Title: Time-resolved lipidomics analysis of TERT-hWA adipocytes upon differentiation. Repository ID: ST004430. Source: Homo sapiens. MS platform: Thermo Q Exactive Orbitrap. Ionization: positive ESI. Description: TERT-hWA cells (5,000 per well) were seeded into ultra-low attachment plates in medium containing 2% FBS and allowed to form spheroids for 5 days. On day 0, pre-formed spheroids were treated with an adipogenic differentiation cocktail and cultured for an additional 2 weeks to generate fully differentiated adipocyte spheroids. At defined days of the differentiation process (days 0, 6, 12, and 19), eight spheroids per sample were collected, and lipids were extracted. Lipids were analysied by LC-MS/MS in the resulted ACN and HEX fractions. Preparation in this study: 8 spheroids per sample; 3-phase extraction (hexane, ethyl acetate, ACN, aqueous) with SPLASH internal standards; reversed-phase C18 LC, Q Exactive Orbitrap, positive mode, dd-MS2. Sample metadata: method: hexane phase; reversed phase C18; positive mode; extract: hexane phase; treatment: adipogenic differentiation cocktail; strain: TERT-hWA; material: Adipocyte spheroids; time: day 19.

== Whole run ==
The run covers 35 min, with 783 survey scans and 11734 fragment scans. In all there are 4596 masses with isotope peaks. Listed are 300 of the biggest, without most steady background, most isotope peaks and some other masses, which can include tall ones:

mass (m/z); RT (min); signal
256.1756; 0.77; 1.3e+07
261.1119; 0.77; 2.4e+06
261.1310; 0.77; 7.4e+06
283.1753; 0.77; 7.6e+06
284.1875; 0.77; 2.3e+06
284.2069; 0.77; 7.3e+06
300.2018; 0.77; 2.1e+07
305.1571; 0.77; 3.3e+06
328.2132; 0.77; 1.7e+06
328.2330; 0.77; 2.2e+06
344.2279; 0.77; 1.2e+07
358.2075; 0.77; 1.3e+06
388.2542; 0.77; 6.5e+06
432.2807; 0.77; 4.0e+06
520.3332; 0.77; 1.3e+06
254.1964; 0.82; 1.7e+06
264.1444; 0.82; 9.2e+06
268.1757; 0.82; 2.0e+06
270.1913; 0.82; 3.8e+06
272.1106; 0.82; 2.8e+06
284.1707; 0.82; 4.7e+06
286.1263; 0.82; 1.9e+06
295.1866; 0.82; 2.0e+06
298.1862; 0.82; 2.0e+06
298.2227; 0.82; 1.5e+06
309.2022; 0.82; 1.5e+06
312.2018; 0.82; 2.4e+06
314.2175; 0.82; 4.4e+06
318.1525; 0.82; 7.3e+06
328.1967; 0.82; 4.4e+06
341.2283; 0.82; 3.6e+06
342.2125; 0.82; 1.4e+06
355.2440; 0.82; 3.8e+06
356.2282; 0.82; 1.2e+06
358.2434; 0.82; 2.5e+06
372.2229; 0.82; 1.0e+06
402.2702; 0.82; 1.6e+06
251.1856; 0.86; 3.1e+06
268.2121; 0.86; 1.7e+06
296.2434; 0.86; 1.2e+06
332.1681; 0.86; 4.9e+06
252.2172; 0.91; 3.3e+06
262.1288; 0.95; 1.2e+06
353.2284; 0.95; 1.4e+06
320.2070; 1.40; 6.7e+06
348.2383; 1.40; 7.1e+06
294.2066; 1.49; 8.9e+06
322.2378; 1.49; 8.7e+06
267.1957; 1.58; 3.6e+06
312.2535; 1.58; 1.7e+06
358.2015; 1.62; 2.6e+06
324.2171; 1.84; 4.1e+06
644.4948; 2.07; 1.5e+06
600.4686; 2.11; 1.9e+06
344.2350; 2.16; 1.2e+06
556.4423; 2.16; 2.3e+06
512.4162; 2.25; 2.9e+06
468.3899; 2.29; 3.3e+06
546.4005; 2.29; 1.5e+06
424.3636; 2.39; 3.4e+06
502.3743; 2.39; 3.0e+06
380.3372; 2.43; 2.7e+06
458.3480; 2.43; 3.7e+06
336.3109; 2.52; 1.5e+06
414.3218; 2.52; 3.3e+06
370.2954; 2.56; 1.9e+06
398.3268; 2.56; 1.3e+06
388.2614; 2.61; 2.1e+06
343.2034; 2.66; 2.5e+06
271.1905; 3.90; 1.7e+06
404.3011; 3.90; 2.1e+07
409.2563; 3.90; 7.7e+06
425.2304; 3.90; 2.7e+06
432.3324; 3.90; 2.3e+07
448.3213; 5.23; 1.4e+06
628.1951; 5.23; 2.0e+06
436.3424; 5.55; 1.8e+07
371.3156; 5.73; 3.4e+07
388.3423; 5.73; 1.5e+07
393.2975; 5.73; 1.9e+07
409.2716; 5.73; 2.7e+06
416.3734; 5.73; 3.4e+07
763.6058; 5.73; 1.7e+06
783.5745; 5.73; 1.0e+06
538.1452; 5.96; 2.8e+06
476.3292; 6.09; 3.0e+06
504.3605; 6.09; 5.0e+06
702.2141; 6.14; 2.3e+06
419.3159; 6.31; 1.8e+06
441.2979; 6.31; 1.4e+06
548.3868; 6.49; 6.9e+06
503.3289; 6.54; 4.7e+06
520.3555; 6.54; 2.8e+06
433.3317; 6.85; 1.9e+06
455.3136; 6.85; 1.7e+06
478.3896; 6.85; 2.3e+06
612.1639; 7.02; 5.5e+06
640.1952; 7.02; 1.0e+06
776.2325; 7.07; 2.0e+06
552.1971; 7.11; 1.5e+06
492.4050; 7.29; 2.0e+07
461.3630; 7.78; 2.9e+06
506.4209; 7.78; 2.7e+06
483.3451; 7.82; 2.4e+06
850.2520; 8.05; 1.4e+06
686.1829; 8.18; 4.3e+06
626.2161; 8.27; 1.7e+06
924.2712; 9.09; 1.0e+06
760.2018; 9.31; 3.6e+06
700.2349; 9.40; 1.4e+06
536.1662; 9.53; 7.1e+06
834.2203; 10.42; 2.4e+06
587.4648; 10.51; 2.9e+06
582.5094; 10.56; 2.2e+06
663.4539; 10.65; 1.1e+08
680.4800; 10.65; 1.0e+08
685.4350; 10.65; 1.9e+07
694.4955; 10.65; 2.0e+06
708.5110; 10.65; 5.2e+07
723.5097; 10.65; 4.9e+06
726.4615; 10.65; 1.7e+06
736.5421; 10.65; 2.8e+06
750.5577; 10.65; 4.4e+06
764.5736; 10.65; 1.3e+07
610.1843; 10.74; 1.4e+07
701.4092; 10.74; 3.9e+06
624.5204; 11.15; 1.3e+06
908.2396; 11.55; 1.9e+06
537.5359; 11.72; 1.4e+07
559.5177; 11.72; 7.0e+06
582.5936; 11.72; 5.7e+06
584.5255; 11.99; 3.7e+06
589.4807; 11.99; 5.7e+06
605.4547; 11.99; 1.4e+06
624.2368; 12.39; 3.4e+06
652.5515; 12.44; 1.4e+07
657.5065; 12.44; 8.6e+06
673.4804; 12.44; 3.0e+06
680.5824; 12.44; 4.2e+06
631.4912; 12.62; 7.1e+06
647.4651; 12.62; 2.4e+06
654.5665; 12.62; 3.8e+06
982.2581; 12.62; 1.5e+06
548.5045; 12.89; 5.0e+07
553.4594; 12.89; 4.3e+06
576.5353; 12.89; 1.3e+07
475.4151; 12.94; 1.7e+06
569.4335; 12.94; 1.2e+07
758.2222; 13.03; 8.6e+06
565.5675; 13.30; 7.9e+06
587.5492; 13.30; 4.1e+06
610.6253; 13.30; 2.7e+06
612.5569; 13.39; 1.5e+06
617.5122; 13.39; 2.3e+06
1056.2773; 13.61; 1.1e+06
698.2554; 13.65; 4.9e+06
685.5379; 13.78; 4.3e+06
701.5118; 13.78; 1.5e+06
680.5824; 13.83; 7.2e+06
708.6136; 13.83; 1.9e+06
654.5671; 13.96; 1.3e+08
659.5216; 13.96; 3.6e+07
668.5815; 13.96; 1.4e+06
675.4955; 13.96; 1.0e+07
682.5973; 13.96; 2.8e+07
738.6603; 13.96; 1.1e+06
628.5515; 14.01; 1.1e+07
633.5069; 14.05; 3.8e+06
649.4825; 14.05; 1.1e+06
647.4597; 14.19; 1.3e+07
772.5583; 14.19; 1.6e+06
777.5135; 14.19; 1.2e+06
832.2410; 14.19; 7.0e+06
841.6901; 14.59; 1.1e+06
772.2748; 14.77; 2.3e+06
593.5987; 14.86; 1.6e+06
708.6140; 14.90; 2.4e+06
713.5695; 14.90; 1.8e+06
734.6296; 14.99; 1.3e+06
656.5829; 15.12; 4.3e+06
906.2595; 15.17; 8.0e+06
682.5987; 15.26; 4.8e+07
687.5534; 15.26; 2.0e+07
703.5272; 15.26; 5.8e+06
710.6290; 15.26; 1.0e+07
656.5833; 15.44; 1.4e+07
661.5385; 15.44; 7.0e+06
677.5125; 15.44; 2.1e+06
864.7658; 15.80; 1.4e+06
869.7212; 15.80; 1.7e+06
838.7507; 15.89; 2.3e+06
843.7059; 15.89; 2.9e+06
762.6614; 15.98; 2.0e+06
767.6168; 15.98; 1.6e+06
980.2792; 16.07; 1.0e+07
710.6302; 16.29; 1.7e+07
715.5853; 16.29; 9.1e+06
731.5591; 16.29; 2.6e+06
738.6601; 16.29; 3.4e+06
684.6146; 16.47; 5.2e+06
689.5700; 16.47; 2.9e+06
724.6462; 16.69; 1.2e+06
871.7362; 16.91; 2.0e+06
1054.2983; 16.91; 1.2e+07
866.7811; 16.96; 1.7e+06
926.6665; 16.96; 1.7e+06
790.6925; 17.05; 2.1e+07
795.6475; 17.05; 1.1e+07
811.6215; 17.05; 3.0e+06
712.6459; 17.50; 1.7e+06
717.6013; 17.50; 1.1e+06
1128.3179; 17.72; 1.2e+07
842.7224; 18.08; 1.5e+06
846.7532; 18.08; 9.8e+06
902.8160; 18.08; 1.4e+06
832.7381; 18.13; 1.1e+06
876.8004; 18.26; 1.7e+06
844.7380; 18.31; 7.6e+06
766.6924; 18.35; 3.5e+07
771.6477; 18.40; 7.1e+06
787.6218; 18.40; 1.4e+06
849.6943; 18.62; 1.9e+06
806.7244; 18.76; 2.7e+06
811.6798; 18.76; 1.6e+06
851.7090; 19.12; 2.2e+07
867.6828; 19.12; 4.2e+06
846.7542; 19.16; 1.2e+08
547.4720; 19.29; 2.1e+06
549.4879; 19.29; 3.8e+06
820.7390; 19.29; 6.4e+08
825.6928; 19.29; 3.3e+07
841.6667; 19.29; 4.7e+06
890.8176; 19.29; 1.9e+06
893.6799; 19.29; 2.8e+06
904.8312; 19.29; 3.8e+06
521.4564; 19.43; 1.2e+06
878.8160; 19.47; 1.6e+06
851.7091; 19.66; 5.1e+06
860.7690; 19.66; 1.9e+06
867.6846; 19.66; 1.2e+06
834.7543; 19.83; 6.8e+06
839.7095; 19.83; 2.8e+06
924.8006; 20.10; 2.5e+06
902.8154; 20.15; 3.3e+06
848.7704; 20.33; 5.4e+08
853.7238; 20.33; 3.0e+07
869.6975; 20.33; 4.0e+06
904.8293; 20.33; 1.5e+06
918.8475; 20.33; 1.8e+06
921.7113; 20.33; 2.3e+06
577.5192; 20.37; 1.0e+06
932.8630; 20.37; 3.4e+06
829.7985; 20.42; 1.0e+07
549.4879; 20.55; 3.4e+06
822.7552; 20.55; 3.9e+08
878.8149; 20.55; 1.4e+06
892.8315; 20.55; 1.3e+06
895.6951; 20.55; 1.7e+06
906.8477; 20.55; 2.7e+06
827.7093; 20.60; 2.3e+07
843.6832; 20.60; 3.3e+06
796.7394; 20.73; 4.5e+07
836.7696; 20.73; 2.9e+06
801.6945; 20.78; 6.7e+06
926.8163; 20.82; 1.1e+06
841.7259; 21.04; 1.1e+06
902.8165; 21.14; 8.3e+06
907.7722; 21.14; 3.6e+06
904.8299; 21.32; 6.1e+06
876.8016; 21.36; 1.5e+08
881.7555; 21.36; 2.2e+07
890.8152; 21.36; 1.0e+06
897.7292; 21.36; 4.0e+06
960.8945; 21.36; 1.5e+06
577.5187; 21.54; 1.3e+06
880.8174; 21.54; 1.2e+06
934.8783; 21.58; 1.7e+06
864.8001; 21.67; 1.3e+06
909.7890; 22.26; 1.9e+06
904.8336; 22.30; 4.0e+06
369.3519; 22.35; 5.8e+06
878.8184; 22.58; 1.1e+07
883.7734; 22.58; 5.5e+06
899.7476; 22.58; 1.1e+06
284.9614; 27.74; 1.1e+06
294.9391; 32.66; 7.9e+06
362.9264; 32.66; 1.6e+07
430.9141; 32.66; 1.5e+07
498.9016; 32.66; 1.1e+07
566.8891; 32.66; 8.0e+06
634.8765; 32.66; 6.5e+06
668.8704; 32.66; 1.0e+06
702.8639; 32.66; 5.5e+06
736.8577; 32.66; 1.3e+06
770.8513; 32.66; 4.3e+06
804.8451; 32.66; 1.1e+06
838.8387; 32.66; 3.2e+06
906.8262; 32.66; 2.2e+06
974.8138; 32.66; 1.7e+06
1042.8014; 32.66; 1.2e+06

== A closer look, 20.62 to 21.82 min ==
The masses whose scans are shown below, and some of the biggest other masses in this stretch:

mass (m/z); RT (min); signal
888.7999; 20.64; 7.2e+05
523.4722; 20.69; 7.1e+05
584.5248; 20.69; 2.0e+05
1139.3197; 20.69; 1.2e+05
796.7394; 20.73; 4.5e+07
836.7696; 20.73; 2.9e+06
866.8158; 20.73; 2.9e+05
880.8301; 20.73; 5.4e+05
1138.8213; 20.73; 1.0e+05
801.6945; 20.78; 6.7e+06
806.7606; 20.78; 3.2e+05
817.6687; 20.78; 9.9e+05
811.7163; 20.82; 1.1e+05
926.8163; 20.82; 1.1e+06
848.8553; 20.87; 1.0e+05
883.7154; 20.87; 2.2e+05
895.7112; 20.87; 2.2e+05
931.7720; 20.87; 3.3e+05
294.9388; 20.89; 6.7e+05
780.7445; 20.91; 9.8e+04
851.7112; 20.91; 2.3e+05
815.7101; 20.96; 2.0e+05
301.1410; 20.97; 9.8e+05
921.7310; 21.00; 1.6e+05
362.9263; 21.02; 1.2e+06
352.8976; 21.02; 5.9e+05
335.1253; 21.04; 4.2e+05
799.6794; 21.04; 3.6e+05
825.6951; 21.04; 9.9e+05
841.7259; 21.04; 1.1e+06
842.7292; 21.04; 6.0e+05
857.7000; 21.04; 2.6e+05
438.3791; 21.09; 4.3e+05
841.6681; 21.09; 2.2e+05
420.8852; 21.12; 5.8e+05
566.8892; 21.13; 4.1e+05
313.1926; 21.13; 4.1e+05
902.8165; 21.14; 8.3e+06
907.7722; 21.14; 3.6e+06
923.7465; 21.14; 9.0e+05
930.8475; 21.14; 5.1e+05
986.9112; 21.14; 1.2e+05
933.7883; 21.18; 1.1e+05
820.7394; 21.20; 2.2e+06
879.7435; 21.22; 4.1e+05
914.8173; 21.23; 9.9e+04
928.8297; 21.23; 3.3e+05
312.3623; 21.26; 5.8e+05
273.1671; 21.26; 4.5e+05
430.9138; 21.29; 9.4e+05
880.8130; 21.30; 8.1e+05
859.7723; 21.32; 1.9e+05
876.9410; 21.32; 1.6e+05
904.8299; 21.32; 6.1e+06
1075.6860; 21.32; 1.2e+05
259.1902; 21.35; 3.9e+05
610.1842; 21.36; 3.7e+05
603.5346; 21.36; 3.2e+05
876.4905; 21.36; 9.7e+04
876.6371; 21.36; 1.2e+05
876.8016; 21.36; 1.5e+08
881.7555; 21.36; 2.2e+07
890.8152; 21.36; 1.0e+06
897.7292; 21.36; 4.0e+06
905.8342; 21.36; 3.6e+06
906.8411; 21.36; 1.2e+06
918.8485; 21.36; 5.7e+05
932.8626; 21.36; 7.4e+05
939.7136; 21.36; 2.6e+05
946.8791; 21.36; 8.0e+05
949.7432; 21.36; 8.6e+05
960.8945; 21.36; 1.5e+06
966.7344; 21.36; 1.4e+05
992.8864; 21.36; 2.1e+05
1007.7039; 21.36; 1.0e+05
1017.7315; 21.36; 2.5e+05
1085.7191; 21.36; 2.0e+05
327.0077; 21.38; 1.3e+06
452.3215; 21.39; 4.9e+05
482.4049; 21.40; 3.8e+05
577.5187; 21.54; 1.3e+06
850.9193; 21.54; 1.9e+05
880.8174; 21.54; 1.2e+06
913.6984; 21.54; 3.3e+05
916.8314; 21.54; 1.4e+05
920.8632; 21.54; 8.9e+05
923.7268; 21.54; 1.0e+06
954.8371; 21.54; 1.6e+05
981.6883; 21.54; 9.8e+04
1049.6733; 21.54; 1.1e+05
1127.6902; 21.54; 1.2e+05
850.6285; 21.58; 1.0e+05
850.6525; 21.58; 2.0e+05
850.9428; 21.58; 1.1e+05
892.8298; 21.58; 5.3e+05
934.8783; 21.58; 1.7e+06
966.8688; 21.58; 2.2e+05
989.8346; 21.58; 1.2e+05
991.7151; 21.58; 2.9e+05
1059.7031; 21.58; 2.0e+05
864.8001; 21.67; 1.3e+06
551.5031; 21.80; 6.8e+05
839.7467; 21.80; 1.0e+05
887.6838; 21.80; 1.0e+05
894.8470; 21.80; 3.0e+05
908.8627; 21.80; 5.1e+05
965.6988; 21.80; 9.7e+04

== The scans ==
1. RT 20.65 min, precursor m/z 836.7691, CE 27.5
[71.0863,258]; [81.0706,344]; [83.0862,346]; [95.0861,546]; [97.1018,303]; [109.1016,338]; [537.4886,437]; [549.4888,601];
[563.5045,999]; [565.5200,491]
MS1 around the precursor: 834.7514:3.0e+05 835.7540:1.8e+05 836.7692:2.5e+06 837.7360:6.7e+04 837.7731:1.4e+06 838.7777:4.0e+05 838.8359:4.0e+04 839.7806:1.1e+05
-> Peaks explained: 563.5045 C36H67O4+, 549.4888 C35H65O4+, 95.0861 C7H11+. Lipid: TG 49:1 (C52H98O6, [M+NH4]+).

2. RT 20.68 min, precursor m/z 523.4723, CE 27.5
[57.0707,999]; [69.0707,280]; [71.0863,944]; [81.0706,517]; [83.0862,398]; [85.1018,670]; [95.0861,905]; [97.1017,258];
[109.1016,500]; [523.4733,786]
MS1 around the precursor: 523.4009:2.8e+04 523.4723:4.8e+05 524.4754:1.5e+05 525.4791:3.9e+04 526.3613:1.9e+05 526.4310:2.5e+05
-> Composition C33H63O4+; not identified further.

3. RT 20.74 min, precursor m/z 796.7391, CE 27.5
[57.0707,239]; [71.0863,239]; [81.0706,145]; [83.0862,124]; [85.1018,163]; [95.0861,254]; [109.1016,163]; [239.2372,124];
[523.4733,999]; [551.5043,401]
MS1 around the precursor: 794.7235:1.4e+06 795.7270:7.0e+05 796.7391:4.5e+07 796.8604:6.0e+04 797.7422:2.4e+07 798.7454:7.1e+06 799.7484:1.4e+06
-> Assigned product ions: 551.5043 C35H67O4+, 523.4733 C33H63O4+, 95.0861 C7H11+, 85.1018 C6H13+, 71.0863 C5H11+, 57.0707 C4H9+. Lipid: TG 46:0 (C49H94O6, [M+NH4]+).

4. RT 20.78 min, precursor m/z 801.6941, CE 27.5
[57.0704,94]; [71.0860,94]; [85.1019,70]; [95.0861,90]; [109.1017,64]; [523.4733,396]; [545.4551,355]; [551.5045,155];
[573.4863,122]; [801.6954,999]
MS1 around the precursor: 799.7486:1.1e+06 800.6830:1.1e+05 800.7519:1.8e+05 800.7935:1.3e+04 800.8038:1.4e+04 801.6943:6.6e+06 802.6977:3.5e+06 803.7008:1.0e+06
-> Elutes with scan 3, and together they fit one molecule, C49H94O6, as [M+NH4]+ there and [M+Na]+ here. So this ion is probably C49H94NaO6+.

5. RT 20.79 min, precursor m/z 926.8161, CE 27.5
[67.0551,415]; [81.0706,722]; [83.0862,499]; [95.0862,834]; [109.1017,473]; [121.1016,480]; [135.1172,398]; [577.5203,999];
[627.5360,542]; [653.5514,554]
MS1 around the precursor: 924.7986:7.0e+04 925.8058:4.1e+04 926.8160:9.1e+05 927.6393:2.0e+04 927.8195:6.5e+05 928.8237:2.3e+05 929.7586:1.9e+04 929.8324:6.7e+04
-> Assigned ions: 577.5203 C37H69O4+, 95.0862 C7H11+. Level 3: TG 56:5 | C59H104O6 | [M+NH4]+.

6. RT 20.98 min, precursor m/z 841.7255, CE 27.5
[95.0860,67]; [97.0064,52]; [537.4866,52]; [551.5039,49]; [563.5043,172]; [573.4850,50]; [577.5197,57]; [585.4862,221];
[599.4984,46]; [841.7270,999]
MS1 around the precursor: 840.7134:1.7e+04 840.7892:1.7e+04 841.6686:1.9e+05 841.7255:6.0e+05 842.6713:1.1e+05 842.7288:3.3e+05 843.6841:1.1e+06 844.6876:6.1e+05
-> Fragments: 585.4862 C36H66NaO4+, 537.4866 C32H66NaO4+, 95.0860 C7H11+. Ion C52H98NaO6+, likely [M+Na]+ of C52H98O6; structure open.

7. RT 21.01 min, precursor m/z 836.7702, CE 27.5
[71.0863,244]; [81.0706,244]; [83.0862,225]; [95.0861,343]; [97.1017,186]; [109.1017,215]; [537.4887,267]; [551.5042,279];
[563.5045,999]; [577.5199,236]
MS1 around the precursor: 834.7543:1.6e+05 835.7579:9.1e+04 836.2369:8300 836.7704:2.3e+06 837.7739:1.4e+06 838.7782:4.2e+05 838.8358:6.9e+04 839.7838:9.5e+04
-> Peaks explained: 563.5045 C36H67O4+, 551.5042 C35H67O4+, 95.0861 C7H11+. [M+NH4]+ of TG 49:1, C52H98O6 (rule-based lipid annotation).

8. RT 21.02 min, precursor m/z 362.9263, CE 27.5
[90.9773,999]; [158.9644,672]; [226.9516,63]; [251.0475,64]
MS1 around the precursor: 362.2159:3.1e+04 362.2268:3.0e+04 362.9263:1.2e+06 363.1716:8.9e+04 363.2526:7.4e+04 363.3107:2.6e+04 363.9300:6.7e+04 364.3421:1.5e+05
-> Reads as salt cluster ion.

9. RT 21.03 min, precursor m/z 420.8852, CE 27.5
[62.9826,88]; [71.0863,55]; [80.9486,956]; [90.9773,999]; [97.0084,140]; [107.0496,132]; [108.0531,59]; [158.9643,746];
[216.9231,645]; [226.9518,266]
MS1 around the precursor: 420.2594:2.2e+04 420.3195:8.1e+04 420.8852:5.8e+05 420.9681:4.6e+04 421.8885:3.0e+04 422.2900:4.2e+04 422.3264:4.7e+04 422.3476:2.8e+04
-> Reads as inorganic or metal-containing ion.

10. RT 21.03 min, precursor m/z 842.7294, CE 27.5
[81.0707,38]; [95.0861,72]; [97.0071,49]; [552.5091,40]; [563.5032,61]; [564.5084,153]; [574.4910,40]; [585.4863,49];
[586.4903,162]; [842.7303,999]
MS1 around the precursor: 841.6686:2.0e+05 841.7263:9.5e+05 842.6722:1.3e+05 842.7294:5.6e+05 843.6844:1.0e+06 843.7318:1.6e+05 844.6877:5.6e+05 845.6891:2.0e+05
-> Composition C52H98NaO6+; not identified further. The selected precursor is its M+1 isotope peak.

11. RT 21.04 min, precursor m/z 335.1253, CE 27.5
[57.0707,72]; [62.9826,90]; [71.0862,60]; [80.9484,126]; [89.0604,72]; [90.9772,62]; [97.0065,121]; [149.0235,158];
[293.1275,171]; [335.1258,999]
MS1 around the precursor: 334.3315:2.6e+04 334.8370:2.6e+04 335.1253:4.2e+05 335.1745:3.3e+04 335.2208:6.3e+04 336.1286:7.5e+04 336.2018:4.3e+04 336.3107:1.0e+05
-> Composition C19H20NaO4+; not identified further. This ion alone may not settle the call.

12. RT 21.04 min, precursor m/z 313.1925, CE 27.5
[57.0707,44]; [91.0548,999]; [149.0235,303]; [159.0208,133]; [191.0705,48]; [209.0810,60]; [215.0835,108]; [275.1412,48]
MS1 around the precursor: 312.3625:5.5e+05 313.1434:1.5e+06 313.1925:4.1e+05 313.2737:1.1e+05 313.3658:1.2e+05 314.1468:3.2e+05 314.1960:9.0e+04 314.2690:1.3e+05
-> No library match. Ranked ion formulas (unconfirmed): C17H30O3P+ 0.21. Low-mass fragments fit 91.0548 C7H7+. The spectrum may be mixed.

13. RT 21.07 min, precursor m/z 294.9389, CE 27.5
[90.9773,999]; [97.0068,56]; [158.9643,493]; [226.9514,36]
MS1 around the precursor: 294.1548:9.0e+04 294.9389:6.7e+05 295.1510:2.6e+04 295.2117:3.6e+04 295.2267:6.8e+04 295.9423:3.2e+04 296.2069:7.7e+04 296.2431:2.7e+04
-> Reads as salt cluster ion.

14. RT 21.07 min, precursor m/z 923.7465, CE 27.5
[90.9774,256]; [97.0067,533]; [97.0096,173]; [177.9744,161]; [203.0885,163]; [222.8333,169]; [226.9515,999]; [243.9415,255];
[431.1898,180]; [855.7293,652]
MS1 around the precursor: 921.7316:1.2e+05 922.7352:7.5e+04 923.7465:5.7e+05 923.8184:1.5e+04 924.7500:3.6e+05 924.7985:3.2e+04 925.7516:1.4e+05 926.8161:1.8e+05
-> Composition C57H104KO6+; not identified further. This ion alone may not settle the call. Some main peaks are unassigned, so the spectrum may be mixed.

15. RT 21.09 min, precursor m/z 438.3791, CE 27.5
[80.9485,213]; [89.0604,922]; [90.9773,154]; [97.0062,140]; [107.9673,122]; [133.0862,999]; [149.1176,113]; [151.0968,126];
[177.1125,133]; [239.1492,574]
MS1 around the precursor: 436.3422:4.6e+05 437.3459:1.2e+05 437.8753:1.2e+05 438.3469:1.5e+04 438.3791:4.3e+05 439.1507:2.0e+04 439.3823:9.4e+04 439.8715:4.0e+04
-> Fragment formulas: 239.1492 C10H23O6+, 151.0968 C6H15O4+. Ion C23H52NO6+, likely [M+NH4]+ of C23H48O6; structure open.

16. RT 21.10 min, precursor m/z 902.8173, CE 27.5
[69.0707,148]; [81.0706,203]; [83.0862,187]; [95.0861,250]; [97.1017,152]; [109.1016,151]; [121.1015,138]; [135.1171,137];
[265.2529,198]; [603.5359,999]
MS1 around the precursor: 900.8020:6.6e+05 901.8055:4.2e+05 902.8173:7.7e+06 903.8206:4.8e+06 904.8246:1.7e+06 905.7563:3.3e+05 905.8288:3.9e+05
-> Comes out with scan 14, and the two masses fit one molecule, C57H104O6, as [M+K]+ there and [M+NH4]+ here. Peaks explained: 603.5359 C39H71O4+, 95.0861 C7H11+. [M+NH4]+ of TG 54:3, C57H104O6 (rule-based lipid annotation). Sum composition; the individual chains are not resolved.

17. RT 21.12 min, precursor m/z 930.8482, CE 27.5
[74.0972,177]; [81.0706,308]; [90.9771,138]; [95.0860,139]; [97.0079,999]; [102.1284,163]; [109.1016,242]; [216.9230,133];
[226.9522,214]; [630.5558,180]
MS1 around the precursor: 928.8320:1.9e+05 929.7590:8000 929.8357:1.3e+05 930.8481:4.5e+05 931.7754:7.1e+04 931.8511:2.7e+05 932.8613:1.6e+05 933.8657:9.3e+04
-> Assigned product ions: 109.1016 C8H13+, 95.0860 C7H11+, 81.0706 C6H9+. Best ion formula, uncertain: C59H112NO6+.

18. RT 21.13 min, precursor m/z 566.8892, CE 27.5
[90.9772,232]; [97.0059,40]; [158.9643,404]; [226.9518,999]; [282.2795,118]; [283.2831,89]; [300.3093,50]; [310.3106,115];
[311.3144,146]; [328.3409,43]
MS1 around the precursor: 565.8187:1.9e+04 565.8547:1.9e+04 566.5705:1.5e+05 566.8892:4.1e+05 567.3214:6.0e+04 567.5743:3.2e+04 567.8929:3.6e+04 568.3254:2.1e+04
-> Reads as salt cluster ion.

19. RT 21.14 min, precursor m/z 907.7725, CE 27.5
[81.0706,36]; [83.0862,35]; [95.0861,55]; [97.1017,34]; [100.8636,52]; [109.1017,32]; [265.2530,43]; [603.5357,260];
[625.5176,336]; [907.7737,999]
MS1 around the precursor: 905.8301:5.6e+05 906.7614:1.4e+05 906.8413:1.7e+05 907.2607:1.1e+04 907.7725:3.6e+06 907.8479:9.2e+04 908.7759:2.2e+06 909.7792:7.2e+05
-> Appears at about the same time as scan 16, and together they fit one molecule, C57H104O6, as [M+NH4]+ there and [M+Na]+ here. Peaks explained: 625.5176 C39H70NaO4+, 265.2530 C18H33O+, 95.0861 C7H11+, 81.0706 C6H9+. Tentative: TG 54:3 (C57H104O6, [M+Na]+). Only the total of carbons and double bonds is known.

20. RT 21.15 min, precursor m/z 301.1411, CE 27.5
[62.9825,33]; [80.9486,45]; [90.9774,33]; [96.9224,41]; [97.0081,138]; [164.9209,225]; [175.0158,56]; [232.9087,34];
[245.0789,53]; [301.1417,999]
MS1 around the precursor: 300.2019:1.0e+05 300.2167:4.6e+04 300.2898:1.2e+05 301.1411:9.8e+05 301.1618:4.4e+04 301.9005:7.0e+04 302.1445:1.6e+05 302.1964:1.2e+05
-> Best ion formula, uncertain: C16H22NaO4+. This scan alone may not settle the call.

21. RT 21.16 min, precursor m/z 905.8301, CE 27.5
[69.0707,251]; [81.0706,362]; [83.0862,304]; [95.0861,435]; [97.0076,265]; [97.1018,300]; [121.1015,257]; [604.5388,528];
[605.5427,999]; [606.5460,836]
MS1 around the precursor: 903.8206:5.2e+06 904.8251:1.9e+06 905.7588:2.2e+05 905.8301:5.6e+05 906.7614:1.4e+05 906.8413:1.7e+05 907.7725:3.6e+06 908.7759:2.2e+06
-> Composition C56H109N2O6+; not identified further. This ion alone may not settle the call.

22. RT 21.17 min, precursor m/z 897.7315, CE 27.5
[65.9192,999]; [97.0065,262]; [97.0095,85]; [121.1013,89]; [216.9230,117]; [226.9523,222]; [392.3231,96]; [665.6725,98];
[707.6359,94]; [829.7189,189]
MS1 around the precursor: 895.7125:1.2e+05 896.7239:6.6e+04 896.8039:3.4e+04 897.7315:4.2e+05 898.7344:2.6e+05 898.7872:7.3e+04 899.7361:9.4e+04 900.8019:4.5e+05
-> Composition C55H102KO6+; not identified further. This ion alone may not settle the call. Some main peaks are unassigned, so the spectrum may be mixed.

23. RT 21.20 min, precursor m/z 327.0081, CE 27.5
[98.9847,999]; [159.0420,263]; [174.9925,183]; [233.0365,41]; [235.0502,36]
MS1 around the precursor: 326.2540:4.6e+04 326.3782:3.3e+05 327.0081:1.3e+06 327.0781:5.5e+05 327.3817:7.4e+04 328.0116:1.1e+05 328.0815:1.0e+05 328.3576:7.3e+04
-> Best ion formula, uncertain: C9H19Cl3O4P+.

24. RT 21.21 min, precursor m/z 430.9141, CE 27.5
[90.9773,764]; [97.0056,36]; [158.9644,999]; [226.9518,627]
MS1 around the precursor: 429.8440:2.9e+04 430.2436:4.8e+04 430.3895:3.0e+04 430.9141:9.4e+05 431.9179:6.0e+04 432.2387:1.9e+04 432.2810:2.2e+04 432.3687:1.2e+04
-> Reads as salt cluster ion.

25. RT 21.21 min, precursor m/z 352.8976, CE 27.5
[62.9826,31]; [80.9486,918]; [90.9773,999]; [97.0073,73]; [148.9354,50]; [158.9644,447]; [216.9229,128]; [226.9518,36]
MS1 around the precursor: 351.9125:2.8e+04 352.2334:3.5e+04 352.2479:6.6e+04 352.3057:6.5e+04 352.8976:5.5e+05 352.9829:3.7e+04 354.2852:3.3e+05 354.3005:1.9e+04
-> Reads as inorganic or metal-containing ion.

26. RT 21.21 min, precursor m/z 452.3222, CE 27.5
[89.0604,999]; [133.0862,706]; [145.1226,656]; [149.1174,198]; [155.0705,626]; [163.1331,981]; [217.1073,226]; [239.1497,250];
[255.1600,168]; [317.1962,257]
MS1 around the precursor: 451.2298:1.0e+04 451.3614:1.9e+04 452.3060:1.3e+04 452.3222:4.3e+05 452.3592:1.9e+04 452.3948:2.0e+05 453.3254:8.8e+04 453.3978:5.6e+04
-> Fragment formulas: 163.1331 C8H19O3+, 133.0862 C6H13O3+, 89.0604 C4H9O2+. [M+NH4]+ of C22H42O8, probably Bis[2-(2-butoxyethoxy)ethyl] hexandioate, CCCCOCCOCCOC(=O)CCCCC(=O)OCCOCCOCCCC.
Structure candidates for C22H42O8 [M+NH4]+, most likely first: Bis[2-(2-butoxyethoxy)ethyl] hexandioate, CCCCOCCOCCOC(=O)CCCCC(=O)OCCOCCOCCCC (0.72) | none of these (0.28)

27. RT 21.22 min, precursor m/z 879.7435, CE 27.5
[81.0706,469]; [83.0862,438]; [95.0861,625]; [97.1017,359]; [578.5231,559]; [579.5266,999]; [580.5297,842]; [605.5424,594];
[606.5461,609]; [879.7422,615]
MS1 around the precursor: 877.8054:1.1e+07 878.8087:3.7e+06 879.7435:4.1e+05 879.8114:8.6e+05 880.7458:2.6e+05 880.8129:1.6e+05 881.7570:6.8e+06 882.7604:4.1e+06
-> Best ion formula, uncertain: C55H100NaO6+. This scan alone may not settle the call. The spectrum may be mixed.

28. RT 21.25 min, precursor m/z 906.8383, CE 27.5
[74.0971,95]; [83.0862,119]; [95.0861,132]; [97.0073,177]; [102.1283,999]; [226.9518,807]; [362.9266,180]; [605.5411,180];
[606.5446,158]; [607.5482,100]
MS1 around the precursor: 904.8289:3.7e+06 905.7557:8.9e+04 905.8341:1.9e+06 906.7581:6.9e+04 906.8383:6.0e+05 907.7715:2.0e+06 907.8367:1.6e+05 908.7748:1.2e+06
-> Best ion formula, uncertain: C57H110NO6+. The selected precursor is its M+2 isotope peak.

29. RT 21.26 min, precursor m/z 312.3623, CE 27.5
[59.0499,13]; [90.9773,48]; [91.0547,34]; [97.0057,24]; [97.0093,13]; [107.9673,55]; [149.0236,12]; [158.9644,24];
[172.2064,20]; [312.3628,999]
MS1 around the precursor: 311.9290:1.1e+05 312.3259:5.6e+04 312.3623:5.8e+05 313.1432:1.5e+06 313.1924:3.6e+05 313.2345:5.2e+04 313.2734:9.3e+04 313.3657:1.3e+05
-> Best ion formula, uncertain: C21H46N+. This spectrum alone may not be enough to confirm it.

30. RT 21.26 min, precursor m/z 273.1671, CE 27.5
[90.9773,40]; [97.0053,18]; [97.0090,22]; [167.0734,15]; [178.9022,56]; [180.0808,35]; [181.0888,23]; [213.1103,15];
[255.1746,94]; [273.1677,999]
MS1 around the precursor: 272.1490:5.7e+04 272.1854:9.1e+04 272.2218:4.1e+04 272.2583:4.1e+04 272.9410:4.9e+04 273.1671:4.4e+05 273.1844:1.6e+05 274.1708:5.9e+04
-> Composition C12H26NaO5+; not identified further. This ion alone may not settle the call.

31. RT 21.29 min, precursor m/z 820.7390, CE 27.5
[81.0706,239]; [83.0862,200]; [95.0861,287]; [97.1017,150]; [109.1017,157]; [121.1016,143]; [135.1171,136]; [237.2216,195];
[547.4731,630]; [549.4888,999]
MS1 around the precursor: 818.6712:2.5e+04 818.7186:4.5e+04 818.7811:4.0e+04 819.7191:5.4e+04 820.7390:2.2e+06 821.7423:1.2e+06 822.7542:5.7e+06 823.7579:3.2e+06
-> Fragment formulas: 549.4888 C35H65O4+, 547.4731 C35H63O4+. [M+NH4]+ of TG 48:2, C51H94O6 (rule-based lipid annotation). Only the total of carbons and double bonds is known.

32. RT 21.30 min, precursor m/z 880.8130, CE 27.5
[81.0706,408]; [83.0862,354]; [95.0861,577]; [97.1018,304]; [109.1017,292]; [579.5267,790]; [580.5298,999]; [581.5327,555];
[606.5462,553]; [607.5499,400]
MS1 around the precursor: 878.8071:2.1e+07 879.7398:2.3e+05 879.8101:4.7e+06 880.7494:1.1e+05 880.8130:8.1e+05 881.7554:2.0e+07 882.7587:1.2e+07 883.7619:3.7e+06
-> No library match. No confident formula. Low-mass fragments fit 109.1017 C8H13+, 97.1018 C7H13+, 95.0861 C7H11+, 83.0862 C6H11+, 81.0706 C6H9+.

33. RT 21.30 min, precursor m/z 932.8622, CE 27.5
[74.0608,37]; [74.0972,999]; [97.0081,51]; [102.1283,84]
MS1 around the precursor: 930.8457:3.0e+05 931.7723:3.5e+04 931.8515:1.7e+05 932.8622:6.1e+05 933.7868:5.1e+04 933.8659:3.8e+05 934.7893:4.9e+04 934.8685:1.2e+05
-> Composition C59H114NO6+; not identified further. Class: Glycerolipids. This scan alone may not settle the call.

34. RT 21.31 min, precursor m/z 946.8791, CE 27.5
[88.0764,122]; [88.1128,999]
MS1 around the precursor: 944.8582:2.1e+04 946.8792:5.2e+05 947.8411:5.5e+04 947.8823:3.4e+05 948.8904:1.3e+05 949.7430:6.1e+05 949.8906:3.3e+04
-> Composition C60H116NO6+; not identified further. This scan alone may not settle the call.

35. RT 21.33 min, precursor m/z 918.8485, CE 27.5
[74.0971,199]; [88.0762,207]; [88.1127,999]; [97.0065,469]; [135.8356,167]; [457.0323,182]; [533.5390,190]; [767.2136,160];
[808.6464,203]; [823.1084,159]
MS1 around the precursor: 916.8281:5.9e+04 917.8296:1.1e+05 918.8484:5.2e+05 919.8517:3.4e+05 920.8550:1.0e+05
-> Best ion formula, uncertain: C58H112NO6+. Some main peaks are unassigned, so the spectrum may be mixed.

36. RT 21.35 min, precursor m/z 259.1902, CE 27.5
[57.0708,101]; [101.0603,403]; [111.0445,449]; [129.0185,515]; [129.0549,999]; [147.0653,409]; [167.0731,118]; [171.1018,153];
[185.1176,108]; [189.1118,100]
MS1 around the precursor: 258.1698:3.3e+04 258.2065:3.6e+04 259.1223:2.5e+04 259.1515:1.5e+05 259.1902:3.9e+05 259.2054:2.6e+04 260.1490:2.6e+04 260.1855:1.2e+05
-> Assigned product ions: 147.0653 C6H11O4+, 129.0549 C6H9O3+, 111.0445 C6H7O2+. Ion C14H27O4+, likely [M+H]+ of C14H26O4; structure open. Class: Fatty Acyls.

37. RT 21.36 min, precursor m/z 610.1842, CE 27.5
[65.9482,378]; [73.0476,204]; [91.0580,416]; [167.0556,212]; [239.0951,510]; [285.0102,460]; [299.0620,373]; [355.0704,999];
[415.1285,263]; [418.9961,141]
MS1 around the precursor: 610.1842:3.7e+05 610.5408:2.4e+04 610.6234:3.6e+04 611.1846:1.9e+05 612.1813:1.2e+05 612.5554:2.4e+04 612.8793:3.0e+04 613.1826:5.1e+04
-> Reads as siloxane background ion.

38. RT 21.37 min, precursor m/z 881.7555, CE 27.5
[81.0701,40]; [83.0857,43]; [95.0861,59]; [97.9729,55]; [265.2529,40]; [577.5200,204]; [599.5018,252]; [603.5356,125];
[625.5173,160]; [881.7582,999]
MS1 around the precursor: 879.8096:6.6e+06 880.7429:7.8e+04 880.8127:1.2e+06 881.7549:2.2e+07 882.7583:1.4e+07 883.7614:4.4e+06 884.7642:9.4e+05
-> Elutes with scan 22, and the two masses fit one molecule, C55H102O6, as [M+K]+ there and [M+Na]+ here. So this ion is probably C55H102NaO6+.

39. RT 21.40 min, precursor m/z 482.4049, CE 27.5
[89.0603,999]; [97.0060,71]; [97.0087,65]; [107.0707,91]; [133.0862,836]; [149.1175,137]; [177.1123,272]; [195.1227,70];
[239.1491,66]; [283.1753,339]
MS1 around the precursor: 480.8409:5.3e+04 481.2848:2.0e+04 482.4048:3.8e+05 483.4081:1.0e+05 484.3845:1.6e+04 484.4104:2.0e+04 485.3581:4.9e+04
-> Peaks explained: 283.1753 C12H27O7+, 149.1175 C7H17O3+. Ion C25H56NO7+, likely [M+NH4]+ of C25H52O7; structure open.
Structure candidates for C25H52O7 [M+NH4]+, most likely first: CCCCCCCCCCCCCOCCOCCOCCOCCOCCOCCO (0.27) | CCCCCCCCCCCC(C)OCCOCCOCCOCCOCCOCCO (in silico) (0.08) | none of these (0.65)

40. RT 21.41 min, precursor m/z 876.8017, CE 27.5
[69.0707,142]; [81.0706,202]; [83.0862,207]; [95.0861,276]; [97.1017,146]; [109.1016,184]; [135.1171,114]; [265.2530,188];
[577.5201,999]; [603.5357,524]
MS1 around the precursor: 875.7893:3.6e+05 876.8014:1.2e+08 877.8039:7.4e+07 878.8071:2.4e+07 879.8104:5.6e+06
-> Appears at about the same time as scan 38, and together they fit one molecule, C55H102O6, as [M+Na]+ there and [M+NH4]+ here. Assigned ions: 603.5357 C39H71O4+, 577.5201 C37H69O4+. triacylglycerol; TG 52:2; C55H102O6; [M+NH4]+.

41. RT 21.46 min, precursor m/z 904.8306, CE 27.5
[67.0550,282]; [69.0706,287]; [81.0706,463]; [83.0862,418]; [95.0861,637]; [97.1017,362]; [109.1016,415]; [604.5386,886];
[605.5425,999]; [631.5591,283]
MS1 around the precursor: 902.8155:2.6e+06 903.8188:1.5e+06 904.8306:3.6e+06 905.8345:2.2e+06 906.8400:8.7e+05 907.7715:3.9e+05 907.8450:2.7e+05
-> Fragments: 109.1016 C8H13+, 97.1017 C7H13+, 95.0861 C7H11+, 83.0862 C6H11+, 81.0706 C6H9+, 69.0706 C5H9+. Composition C57H110NO6+; not identified further.

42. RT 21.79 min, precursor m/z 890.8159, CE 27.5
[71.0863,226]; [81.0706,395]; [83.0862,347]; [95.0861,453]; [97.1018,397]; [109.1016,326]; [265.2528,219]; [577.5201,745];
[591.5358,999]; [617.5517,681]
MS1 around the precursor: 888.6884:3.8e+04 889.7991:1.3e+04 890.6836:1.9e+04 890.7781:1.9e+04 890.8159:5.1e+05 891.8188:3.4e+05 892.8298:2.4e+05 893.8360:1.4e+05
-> Assigned ions: 617.5517 C40H73O4+, 591.5358 C38H71O4+, 577.5201 C37H69O4+, 95.0861 C7H11+. Lipid: TG 53:2 (C56H104O6, [M+NH4]+). Only the total of carbons and double bonds is known.

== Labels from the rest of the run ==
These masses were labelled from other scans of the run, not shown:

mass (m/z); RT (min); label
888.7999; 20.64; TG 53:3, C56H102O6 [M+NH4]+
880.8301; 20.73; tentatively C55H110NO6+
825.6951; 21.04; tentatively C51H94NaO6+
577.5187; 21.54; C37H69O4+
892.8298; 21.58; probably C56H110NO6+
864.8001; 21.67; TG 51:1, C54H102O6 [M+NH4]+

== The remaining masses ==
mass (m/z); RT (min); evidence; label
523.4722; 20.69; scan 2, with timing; C33H63O4+, probably an in-source fragment of the molecule that gives 796.7394 (TG 46:0)
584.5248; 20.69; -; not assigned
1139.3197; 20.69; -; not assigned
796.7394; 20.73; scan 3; TG 46:0, C49H94O6 [M+NH4]+
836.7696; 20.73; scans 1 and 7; TG 49:1, C52H98O6 [M+NH4]+
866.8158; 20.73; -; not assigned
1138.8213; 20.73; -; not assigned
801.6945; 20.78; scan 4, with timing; probably [M+Na]+ of the molecule that gives 796.7394 (TG 46:0)
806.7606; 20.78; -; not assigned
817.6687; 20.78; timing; probably [M+K]+ of the molecule that gives 796.7394 (TG 46:0)
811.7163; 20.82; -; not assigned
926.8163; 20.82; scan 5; TG 56:5, C59H104O6 [M+NH4]+
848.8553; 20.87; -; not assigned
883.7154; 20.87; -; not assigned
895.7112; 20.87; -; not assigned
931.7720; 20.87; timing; probably [M+Na]+ of the molecule that gives 926.8163 (TG 56:5)
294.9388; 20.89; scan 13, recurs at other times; probably a salt cluster ion (perhaps background, or a peak's tail)
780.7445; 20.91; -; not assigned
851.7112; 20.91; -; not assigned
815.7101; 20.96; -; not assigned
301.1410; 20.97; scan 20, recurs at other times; tentatively C16H22NaO4+ (perhaps background, or a peak's tail)
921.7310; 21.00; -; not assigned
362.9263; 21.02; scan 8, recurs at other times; probably a salt cluster ion (perhaps background, or a peak's tail)
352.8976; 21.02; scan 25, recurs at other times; probably an inorganic or metal-containing ion (perhaps background, or a peak's tail)
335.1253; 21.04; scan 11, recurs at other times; probably C19H20NaO4+ (perhaps background, or a peak's tail)
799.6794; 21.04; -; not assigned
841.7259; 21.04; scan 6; probably C52H98O6 [M+Na]+
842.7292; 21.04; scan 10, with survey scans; probably an isotope peak of 841.7259
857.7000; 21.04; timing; probably [M+K]+ of the molecule that gives 841.7259 (C52H98O6)
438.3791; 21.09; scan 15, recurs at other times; probably C23H48O6 [M+NH4]+ (perhaps background, or a peak's tail)
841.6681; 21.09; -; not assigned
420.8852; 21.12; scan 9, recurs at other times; probably an inorganic or metal-containing ion (perhaps background, or a peak's tail)
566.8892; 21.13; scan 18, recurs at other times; probably a salt cluster ion (perhaps background, or a peak's tail)
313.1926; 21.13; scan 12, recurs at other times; not assigned (perhaps background, or a peak's tail)
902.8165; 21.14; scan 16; TG 54:3, C57H104O6 [M+NH4]+
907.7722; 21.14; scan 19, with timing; probably [M+Na]+ of the molecule that gives 902.8165 (TG 54:3)
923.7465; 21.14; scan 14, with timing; probably [M+K]+ of the molecule that gives 902.8165 (TG 54:3)
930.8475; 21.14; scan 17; tentatively C59H112NO6+
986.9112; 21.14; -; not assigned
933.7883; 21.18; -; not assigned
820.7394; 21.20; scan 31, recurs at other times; TG 48:2, C51H94O6 [M+NH4]+ (perhaps background, or a peak's tail)
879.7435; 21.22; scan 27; tentatively C55H100NaO6+ (the spectrum may be mixed)
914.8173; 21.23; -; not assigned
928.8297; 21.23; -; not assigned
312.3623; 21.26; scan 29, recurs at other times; tentatively C21H46N+ (perhaps background, or a peak's tail)
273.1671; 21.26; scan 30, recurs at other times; probably C12H26NaO5+ (perhaps background, or a peak's tail)
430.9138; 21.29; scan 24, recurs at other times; probably a salt cluster ion (perhaps background, or a peak's tail)
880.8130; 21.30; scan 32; not assigned
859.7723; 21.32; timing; probably [M+H]+ of the molecule that gives 876.8016 (TG 52:2)
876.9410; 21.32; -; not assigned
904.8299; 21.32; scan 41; C57H110NO6+
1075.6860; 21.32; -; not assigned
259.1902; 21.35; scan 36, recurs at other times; probably C14H26O4 [M+H]+ (perhaps background, or a peak's tail)
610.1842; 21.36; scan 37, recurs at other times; probably a siloxane background ion (perhaps background, or a peak's tail)
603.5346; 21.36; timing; probably an in-source fragment of the molecule that gives 876.8016 (TG 52:2)
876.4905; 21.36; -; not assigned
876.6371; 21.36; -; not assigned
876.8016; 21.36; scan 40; TG 52:2, C55H102O6 [M+NH4]+
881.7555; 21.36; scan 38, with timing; probably [M+Na]+ of the molecule that gives 876.8016 (TG 52:2)
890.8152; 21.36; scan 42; TG 53:2, C56H104O6 [M+NH4]+
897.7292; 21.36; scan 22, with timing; probably [M+K]+ of the molecule that gives 876.8016 (TG 52:2)
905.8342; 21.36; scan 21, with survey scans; probably an isotope peak of 904.8299, and not the ion that its scan alone suggests
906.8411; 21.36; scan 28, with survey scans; probably an isotope peak of 904.8299
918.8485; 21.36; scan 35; tentatively C58H112NO6+ (the spectrum may be mixed)
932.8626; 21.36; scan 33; probably C59H114NO6+
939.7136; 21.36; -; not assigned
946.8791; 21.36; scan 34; probably C60H116NO6+
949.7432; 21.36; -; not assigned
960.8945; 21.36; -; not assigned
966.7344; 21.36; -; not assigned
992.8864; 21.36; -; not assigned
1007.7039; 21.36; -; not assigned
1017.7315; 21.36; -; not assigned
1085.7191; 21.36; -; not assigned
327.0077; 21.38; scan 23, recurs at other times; tentatively C9H19Cl3O4P+ (perhaps background, or a peak's tail)
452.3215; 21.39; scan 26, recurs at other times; likely Bis[2-(2-butoxyethoxy)ethyl] hexandioate, C22H42O8 [M+NH4]+, usually a lab contaminant (perhaps background, or a peak's tail)
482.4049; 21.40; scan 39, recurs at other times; probably C25H52O7 [M+NH4]+ (perhaps background, or a peak's tail)
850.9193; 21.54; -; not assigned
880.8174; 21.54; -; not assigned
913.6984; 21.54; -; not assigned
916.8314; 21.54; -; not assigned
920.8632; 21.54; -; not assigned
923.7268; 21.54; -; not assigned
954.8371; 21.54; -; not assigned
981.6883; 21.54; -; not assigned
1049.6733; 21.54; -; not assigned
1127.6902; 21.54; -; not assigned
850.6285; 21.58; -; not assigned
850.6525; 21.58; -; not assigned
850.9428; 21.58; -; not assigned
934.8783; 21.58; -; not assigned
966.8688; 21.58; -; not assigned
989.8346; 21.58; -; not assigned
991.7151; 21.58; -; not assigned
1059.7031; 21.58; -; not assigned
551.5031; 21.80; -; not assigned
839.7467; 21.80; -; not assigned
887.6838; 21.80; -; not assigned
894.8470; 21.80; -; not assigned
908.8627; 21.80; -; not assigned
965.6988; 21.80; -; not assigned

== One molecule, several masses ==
- At 20.73 min, 4 masses probably come from one molecule, TG 46:0 (C49H94O6): 796.7394 [M+NH4]+, 801.6945 [M+Na]+, 817.6687 [M+K]+ and 523.4722 fragment.
- At 20.82 min, 2 masses probably come from one molecule, TG 56:5 (C59H104O6): 926.8163 [M+NH4]+ and 931.7720 [M+Na]+.
- At 21.04 min, 2 masses probably come from one molecule, C52H98O6: 841.7259 [M+Na]+ and 857.7000 [M+K]+.
- At 21.14 min, 3 masses probably come from one molecule, TG 54:3 (C57H104O6): 902.8165 [M+NH4]+, 907.7722 [M+Na]+ and 923.7465 [M+K]+.
- At 21.36 min, 5 masses probably come from one molecule, TG 52:2 (C55H102O6): 876.8016 [M+NH4]+, 859.7723 [M+H]+, 881.7555 [M+Na]+, 897.7292 [M+K]+ and 603.5346 fragment.